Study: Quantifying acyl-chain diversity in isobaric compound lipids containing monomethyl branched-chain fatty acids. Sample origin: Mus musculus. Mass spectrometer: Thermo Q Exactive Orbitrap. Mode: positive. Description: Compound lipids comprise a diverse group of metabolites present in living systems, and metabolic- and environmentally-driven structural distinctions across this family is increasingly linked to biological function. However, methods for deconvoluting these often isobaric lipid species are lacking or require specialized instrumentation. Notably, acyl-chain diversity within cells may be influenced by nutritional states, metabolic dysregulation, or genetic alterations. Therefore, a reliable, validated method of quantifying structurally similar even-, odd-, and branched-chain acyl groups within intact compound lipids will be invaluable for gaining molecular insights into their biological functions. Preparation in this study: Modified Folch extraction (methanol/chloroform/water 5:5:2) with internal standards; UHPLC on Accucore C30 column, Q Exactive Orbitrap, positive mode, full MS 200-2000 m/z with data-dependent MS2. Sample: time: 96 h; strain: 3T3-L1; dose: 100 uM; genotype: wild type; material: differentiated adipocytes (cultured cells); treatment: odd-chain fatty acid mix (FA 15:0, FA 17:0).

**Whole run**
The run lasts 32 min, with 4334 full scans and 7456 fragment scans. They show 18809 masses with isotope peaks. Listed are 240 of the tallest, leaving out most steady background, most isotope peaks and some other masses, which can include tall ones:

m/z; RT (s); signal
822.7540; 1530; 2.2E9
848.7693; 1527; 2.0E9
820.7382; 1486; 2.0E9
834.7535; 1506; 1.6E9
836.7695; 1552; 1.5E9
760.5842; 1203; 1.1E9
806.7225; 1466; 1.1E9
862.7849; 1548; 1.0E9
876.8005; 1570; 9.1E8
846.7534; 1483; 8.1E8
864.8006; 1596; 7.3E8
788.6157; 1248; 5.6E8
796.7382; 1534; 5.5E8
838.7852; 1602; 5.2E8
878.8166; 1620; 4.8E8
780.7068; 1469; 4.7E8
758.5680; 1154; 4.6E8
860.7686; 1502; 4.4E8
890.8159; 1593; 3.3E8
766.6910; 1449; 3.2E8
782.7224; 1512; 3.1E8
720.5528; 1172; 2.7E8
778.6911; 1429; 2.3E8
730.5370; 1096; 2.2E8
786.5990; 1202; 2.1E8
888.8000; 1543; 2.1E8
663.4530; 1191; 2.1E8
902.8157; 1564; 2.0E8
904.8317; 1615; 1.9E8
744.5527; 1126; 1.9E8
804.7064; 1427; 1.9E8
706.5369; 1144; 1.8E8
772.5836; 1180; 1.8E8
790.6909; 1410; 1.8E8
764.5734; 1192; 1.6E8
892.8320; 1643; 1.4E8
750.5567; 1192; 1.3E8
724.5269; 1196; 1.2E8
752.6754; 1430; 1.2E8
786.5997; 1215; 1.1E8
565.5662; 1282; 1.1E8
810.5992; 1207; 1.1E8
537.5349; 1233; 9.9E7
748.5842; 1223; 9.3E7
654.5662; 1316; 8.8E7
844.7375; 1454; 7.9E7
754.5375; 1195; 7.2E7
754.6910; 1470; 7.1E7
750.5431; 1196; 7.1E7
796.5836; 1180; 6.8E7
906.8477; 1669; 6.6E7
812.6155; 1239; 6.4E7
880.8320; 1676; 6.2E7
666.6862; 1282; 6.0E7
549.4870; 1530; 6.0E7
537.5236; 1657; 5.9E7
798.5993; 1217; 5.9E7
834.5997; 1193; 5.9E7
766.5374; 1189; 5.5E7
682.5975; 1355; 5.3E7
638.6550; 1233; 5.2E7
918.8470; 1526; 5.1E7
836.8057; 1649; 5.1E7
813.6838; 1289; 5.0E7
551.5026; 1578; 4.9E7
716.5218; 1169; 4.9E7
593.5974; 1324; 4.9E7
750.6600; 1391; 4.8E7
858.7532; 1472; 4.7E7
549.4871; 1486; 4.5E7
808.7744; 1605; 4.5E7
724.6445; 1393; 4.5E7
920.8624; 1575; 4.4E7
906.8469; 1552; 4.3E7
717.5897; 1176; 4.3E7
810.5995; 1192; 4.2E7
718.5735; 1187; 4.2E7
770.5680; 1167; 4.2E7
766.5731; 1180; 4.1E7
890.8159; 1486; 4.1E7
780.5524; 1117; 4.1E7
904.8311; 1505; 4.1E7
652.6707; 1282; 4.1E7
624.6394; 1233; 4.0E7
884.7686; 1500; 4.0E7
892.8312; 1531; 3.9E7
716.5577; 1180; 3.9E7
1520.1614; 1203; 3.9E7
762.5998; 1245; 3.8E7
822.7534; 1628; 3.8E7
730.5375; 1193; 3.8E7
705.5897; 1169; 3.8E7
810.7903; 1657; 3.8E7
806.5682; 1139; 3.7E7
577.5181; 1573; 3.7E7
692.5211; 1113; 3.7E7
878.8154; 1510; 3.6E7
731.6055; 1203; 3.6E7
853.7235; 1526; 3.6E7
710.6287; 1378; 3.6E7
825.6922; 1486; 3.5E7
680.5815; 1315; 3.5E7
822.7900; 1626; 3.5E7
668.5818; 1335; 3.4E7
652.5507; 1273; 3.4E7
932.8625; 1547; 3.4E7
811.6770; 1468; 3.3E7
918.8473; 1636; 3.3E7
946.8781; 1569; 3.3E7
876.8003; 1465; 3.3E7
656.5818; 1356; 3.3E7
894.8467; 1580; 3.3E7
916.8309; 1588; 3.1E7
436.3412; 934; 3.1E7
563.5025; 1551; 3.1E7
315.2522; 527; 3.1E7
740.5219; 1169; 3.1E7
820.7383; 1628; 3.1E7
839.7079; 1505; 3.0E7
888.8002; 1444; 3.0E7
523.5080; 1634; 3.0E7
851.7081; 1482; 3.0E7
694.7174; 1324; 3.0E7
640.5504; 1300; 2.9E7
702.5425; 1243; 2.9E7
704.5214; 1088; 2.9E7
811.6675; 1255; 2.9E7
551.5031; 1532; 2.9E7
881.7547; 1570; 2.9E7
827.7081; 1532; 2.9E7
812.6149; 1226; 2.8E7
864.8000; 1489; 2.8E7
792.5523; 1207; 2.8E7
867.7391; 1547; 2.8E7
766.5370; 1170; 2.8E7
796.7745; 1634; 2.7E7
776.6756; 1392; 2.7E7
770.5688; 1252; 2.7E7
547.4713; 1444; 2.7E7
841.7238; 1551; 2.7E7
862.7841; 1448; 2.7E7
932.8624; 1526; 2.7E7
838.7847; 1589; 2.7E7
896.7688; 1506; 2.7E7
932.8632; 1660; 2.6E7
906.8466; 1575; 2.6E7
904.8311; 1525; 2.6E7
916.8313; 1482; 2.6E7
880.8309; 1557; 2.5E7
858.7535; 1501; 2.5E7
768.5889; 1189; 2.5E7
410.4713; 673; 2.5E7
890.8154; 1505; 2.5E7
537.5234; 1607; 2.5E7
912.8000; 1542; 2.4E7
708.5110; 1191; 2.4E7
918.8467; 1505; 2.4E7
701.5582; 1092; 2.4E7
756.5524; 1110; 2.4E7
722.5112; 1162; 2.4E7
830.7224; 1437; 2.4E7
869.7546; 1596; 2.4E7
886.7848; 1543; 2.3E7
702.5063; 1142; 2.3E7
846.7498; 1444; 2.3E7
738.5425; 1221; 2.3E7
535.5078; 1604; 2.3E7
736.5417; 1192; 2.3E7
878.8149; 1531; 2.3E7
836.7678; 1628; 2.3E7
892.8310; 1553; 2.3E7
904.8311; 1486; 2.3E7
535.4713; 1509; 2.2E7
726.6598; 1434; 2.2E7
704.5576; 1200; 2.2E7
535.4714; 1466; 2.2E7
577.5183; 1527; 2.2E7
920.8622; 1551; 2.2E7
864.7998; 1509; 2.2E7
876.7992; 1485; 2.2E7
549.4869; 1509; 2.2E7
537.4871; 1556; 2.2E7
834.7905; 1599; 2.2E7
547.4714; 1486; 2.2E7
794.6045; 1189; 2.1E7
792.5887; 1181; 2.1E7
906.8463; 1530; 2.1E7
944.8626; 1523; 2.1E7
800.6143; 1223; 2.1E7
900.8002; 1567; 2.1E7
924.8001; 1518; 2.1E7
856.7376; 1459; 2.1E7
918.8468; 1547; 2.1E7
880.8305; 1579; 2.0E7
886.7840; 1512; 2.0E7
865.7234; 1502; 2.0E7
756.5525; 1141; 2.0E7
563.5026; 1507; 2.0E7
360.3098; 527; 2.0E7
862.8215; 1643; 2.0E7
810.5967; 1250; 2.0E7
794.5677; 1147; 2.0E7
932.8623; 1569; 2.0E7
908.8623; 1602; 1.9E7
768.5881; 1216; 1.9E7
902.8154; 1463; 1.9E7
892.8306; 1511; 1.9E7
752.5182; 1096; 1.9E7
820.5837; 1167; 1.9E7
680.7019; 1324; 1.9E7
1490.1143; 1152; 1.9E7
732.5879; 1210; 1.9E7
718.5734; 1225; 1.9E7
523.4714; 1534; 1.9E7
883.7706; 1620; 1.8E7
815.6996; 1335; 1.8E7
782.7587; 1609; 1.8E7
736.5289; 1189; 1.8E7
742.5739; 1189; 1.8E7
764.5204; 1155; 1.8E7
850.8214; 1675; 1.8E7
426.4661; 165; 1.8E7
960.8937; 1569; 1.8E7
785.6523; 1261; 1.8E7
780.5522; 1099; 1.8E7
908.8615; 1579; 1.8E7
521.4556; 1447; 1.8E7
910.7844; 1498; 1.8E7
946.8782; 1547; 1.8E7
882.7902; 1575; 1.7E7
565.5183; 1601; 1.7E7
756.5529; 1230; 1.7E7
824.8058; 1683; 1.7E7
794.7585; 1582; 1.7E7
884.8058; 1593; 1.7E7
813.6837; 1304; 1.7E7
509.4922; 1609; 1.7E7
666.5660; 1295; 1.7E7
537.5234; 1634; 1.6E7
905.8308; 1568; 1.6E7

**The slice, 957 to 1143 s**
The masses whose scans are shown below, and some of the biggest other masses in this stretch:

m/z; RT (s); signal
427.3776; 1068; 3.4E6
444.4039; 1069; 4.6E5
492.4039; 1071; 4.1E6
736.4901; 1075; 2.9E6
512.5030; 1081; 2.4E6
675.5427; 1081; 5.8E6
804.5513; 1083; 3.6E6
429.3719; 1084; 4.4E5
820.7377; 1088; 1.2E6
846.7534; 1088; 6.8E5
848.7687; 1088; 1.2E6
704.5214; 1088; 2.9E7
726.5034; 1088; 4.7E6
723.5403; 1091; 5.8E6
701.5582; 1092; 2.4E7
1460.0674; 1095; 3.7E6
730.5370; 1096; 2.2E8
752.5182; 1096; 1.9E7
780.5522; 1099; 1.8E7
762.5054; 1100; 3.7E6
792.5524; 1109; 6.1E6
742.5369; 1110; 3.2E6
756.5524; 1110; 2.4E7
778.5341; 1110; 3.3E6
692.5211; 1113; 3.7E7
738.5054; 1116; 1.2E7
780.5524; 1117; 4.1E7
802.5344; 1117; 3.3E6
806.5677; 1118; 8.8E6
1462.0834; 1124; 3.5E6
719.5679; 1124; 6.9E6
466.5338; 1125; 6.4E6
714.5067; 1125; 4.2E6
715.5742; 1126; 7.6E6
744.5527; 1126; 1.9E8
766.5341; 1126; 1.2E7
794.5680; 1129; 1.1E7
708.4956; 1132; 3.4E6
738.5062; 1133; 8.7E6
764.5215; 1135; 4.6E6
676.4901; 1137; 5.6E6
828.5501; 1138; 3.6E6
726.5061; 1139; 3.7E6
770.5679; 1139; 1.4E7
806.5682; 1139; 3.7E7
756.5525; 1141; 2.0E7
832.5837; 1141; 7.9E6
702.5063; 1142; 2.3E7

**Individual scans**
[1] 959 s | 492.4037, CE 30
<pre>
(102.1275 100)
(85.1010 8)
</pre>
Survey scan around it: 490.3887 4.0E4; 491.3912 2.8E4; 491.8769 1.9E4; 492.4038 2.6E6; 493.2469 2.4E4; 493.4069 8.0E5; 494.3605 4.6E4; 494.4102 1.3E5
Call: Ion formula probably C30H54NO4+. Confidence 0.81.
Peak assignments: 85.1010 C6H13+

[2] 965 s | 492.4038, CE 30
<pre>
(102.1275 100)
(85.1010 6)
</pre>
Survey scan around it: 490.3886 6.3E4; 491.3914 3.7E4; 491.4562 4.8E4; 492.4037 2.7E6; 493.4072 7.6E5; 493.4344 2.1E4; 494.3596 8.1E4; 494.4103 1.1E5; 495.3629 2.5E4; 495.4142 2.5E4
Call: Ion formula probably C30H54NO4+. Confidence 0.81.
Peak assignments: 85.1010 C6H13+

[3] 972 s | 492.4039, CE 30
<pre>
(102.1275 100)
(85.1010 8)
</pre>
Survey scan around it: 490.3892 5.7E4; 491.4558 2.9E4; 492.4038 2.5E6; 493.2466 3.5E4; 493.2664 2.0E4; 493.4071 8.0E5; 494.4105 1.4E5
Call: Ion formula probably C30H54NO4+. Confidence 0.81.
Peak assignments: 85.1010 C6H13+

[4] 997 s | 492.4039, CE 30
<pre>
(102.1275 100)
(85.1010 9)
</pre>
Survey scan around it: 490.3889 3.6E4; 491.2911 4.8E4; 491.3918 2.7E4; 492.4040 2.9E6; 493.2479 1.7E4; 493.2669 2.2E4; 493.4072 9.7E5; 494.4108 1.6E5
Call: Ion formula probably C30H54NO4+. Confidence 0.81.
Peak assignments: 85.1010 C6H13+

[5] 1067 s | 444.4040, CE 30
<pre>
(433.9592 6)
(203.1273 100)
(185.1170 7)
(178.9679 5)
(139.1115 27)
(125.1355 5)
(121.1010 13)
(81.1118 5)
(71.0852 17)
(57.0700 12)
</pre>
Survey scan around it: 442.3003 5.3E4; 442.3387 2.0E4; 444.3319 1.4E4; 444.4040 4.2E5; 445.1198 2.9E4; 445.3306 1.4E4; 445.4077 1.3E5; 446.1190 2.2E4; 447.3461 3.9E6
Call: The ion is C26H54NO4+. Confidence 1.00. Likely class: Fatty Acyls.
Peak assignments: 203.1273 C10H19O4+ | 185.1170 C10H17O3+ | 139.1115 C9H15O+ | 121.1010 C9H13+ | 71.0852 C5H11+ | 57.0700 C4H9+

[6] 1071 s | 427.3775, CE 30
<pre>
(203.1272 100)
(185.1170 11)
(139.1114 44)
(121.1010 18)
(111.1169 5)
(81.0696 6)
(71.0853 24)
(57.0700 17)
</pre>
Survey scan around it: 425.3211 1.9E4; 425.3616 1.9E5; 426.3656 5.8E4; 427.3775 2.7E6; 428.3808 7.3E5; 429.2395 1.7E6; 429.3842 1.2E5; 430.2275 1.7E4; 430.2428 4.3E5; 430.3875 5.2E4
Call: Likely formula C26H50O4 ([M+H]+, ion C26H51O4+). Confidence 0.98. Likely class: Fatty Acyls.
Peak assignments: 203.1272 C10H19O4+ | 185.1170 C10H17O3+ | 139.1114 C9H15O+ | 121.1010 C9H13+ | 111.1169 C8H15+ | 81.0696 C6H9+ | 71.0853 C5H11+ | 57.0700 C4H9+
Candidates for C26H50O4 [M+H]+, with the chance of each: bis (2ethylhexyl) sebacate, CCCCC(CC)COC(=O)CCCCCCCCC(=O)OCC(CC)CCCC, p=0.11 | Dioctyl sebacate, CCCCCCCCOC(=O)CCCCCCCCC(=O)OCCCCCCCC, p=0.08 | other, p=0.81

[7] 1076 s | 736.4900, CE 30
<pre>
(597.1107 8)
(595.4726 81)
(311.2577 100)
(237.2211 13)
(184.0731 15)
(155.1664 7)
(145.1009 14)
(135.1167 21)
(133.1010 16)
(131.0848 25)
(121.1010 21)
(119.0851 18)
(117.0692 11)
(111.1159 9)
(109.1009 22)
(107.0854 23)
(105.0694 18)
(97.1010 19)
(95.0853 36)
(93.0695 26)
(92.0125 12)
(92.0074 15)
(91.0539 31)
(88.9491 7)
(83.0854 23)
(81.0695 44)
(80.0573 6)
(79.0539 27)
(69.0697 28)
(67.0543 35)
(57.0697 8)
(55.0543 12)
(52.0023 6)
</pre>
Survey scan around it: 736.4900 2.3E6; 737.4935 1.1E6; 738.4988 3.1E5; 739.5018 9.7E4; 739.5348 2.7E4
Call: The ion is C41H71NO8P+. Confidence 1.00. Likely class: Glycerophospholipids.
Peak assignments: 595.4726 C39H63O4+ loss of C2H8NO4P | 311.2577 C19H35O3+ | 237.2211 C16H29O+ | 184.0731 C5H15NO4P+ | 145.1009 C11H13+ | 135.1167 C10H15+ | 133.1010 C10H13+ | 131.0848 C10H11+ | 121.1010 C9H13+ | 119.0851 C9H11+ | 117.0692 C9H9+ | 111.1159 C8H15+ | 109.1009 C8H13+ | 107.0854 C8H11+ | 105.0694 C8H9+ | 97.1010 C7H13+ | 95.0853 C7H11+ | 93.0695 C7H9+ | 91.0539 C7H7+ | 83.0854 C6H11+ | 81.0695 C6H9+ | 79.0539 C6H7+ | 69.0697 C5H9+ | 67.0543 C5H7+ | 57.0697 C4H9+ | 55.0543 C4H7+

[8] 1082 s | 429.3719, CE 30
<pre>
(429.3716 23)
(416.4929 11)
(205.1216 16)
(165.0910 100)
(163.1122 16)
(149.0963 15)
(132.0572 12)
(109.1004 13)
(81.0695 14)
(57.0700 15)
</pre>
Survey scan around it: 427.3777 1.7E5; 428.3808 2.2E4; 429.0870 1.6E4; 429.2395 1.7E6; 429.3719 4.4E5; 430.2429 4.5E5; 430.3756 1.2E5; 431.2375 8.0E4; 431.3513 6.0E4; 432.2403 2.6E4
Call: The ion is C29H49O2+. Confidence 0.98. Likely class: Prenol lipids.
Peak assignments: 429.3716 precursor | 205.1216 C13H17O2+ | 165.0910 C10H13O2+ | 163.1122 C11H15O+ | 149.0963 C10H13O+ | 132.0572 C9H8O+• | 109.1004 C8H13+ | 81.0695 C6H9+ | 57.0700 C4H9+
Candidates for C29H48O2 [M+H]+, with the chance of each: Cc1c(C)c2c(c(C)c1O)CCC(C)(C=CCC(C)CCCC(C)CCCC(C)C)O2, p=0.26 | other, p=0.74

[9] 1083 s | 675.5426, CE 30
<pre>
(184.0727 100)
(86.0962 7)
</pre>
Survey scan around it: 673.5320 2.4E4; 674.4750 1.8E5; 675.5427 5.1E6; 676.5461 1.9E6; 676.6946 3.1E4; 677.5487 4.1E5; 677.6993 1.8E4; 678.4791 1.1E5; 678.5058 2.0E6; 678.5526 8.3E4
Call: Lipid: SM 32:1;O2 (C37H75N2O6P, [M+H]+).
Peak assignments: 184.0727 C5H15NO4P+ | 86.0962 C5H12N+

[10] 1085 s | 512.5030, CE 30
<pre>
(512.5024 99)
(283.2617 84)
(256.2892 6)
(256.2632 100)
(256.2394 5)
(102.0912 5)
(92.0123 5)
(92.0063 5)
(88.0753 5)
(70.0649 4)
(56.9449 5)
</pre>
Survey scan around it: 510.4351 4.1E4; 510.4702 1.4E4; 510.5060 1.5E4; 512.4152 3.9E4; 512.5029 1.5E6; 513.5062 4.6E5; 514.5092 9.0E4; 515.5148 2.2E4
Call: The ion is C32H66NO3+. Confidence 0.99.
Peak assignments: 512.5024 precursor | 283.2617 C18H35O2+ | 256.2632 C16H34NO+ | 102.0912 C5H12NO+ | 88.0753 C4H10NO+ | 70.0649 C4H8N+

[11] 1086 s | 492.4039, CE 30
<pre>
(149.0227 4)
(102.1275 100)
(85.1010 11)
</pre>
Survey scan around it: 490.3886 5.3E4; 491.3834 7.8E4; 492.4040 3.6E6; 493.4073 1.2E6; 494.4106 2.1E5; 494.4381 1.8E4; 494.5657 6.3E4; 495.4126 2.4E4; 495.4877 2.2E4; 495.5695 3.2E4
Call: Ion formula probably C30H54NO4+. Confidence 0.81.
Peak assignments: 149.0227 C8H5O3+ | 85.1010 C6H13+

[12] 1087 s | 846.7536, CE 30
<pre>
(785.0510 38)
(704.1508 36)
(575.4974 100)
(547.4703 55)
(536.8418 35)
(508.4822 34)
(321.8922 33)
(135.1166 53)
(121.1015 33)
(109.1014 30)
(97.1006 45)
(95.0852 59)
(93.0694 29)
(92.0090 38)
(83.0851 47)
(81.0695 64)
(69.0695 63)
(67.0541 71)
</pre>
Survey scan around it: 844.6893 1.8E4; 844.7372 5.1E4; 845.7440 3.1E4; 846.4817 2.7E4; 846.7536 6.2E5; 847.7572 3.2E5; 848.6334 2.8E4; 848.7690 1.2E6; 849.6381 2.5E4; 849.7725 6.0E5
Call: The ion is C53H100NO6+. Confidence 0.99. Likely class: Glycerolipids.
Peak assignments: 547.4703 C35H63O4+ | 135.1166 C10H15+ | 121.1015 C9H13+ | 109.1014 C8H13+ | 97.1006 C7H13+ | 95.0852 C7H11+ | 93.0694 C7H9+ | 83.0851 C6H11+ | 81.0695 C6H9+ | 69.0695 C5H9+ | 67.0541 C5H7+

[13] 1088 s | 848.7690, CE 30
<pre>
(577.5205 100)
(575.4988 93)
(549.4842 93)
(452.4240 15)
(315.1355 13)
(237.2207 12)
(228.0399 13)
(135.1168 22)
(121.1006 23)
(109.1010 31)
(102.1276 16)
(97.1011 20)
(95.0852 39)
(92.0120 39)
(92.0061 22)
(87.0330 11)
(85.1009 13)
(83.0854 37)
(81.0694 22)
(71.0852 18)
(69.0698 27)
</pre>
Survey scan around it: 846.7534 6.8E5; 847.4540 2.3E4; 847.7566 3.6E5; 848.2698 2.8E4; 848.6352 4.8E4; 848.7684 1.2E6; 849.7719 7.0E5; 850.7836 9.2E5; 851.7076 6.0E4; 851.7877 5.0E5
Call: The ion is C53H102NO6+.

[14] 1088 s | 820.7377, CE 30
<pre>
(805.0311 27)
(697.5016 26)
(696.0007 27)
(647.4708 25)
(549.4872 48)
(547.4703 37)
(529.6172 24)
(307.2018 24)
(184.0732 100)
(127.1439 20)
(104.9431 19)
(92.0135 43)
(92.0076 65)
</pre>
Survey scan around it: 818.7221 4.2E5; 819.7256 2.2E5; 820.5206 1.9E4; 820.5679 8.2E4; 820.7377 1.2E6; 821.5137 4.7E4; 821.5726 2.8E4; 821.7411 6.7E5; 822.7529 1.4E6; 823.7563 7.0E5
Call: Level 3: TG 48:2 | C51H94O6 | [M+NH4]+. Sum composition; the individual chains are not resolved.
Peak assignments: 549.4872 C35H65O4+ | 547.4703 C35H63O4+

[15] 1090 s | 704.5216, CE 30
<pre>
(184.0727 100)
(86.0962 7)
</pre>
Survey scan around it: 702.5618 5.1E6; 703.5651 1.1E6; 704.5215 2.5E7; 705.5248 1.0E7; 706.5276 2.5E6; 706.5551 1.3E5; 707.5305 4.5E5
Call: [M+H]+ of PC 30:1, C38H74NO8P. Confidence 0.99.
Peak assignments: 184.0727 C5H15NO4P+ | 86.0962 C5H12N+

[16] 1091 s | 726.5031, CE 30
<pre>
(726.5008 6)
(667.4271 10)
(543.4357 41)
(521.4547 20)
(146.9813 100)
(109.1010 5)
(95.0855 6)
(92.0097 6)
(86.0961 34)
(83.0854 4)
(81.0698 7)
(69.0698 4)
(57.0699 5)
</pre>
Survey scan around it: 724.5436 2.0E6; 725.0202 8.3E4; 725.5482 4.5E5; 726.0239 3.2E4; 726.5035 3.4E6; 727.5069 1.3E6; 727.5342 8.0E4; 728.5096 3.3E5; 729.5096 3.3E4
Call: Appears at about the same time as scan 15, and together they fit one molecule, C38H74NO8P, as [M+H]+ there and [M+Na]+ here. [M+Na]+ of PC 30:1, C38H74NO8P. A better scan would help confirm this. Confidence 0.92.
Peak assignments: 726.5008 precursor | 667.4271 C35H65NaO8P+ loss of C3H9N | 543.4357 C33H60NaO4+ loss of C5H14NO4P | 521.4547 C33H61O4+ | 146.9813 C2H5NaO4P+ | 109.1010 C8H13+ | 95.0855 C7H11+ | 92.0097 C3H3NNaO+ | 86.0961 C5H12N+ | 83.0854 C6H11+ | 81.0698 C6H9+ | 69.0698 C5H9+ | 57.0699 C4H9+

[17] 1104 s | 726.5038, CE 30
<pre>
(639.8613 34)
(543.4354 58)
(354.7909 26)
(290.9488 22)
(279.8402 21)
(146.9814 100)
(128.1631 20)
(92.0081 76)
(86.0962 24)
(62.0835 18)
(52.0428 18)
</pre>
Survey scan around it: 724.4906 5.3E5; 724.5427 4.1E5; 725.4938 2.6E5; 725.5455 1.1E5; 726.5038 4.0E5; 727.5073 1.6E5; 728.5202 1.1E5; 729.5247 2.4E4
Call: This mass peaks at the same time as that of scan 15, and together they fit one molecule, C38H74NO8P, as [M+H]+ there and [M+Na]+ here. The ion is then C38H74NNaO8P+.

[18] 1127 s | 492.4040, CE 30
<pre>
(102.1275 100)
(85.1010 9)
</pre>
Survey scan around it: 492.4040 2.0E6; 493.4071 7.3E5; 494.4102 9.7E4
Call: Ion formula probably C30H54NO4+. Confidence 0.81.
Peak assignments: 85.1010 C6H13+

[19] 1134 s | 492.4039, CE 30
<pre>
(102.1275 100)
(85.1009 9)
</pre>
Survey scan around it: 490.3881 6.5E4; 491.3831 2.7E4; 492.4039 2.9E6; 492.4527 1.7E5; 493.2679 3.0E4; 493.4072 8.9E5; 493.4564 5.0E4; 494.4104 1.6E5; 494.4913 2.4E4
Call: Ion formula probably C30H54NO4+. Confidence 0.81.
Peak assignments: 85.1009 C6H13+

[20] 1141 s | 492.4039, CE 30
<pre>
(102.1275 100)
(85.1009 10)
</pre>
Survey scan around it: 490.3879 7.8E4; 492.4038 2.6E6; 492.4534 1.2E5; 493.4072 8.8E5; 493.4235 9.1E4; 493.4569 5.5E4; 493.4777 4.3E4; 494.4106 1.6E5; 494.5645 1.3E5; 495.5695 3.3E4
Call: Ion formula probably C30H54NO4+. Confidence 0.81.
Peak assignments: 85.1009 C6H13+

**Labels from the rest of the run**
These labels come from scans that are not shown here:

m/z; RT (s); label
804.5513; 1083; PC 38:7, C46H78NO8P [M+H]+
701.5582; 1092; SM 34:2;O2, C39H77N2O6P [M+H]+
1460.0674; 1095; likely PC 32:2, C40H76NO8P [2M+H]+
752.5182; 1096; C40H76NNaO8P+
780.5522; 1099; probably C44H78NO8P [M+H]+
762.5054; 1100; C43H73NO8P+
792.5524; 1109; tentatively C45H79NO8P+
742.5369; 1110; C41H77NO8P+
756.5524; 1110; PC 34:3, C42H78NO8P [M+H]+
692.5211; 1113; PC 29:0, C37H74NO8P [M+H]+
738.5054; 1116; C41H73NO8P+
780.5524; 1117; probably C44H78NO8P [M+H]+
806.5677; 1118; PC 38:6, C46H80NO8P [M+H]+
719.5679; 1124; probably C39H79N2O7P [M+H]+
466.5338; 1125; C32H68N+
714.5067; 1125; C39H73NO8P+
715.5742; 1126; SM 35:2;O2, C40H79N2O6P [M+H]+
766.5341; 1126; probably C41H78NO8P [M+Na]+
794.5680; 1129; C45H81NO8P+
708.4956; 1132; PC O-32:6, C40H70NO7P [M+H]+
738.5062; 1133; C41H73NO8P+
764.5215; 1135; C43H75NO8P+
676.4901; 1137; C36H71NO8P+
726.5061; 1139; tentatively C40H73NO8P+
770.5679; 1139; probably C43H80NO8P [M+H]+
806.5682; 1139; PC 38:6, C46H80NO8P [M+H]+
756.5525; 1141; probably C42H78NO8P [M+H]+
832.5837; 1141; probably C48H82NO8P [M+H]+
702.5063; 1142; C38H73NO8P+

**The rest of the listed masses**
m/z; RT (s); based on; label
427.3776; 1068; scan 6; probably C26H50O4 [M+H]+
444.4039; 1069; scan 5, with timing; probably [M+NH4]+ of the molecule that gives 427.3776 (C26H50O4)
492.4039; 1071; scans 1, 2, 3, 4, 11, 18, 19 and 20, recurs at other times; tentatively C30H54NO4+ (perhaps background, or a peak's tail)
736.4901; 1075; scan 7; C41H71NO8P+
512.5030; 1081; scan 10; C32H66NO3+
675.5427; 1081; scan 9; SM 32:1;O2, C37H75N2O6P [M+H]+
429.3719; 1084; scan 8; C29H49O2+
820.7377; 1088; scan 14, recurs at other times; TG 48:2, C51H94O6 [M+NH4]+ (perhaps background, or a peak's tail)
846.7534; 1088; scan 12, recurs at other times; C53H100NO6+ (perhaps background, or a peak's tail)
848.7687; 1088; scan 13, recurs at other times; probably C53H102NO6+ (perhaps background, or a peak's tail)
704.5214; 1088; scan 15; PC 30:1, C38H74NO8P [M+H]+
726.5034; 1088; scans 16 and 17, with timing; probably [M+Na]+ of the molecule that gives 704.5214 (PC 30:1)
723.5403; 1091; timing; probably [M+Na]+ of the molecule that gives 701.5582 (SM 34:2;O2)
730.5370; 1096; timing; probably [M+H]+ of the molecule that gives 1460.0674 (likely PC 32:2)
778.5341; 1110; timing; probably [M+Na]+ of the molecule that gives 756.5524 (PC 34:3)
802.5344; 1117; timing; probably [M+Na]+ of the molecule that gives 780.5524 (C44H78NO8P)
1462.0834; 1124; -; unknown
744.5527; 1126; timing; probably [M+H]+ of the molecule that gives 766.5341 (C41H78NO8P)
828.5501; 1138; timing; probably [M+Na]+ of the molecule that gives 806.5682 (PC 38:6)

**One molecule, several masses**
- At 1068 s, 2 masses probably come from one molecule, C26H50O4: 427.3776 [M+H]+ and 444.4039 [M+NH4]+.
- At 1088 s, 2 masses probably come from one molecule, PC 30:1 (C38H74NO8P): 704.5214 [M+H]+ and 726.5034 [M+Na]+.
- At 1092 s, 2 masses probably come from one molecule, SM 34:2;O2 (C39H77N2O6P): 701.5582 [M+H]+ and 723.5403 [M+Na]+.
- At 1095 s, 2 masses probably come from one molecule, likely PC 32:2 (C40H76NO8P): 1460.0674 [2M+H]+ and 730.5370 [M+H]+.
- At 1110 s, 2 masses probably come from one molecule, PC 34:3 (C42H78NO8P): 756.5524 [M+H]+ and 778.5341 [M+Na]+.
- At 1117 s, 2 masses probably come from one molecule, C44H78NO8P: 780.5524 [M+H]+ and 802.5344 [M+Na]+.
- At 1126 s, 2 masses probably come from one molecule, C41H78NO8P: 766.5341 [M+Na]+ and 744.5527 [M+H]+.
- At 1139 s, 2 masses probably come from one molecule, PC 38:6 (C46H80NO8P): 806.5682 [M+H]+ and 828.5501 [M+Na]+.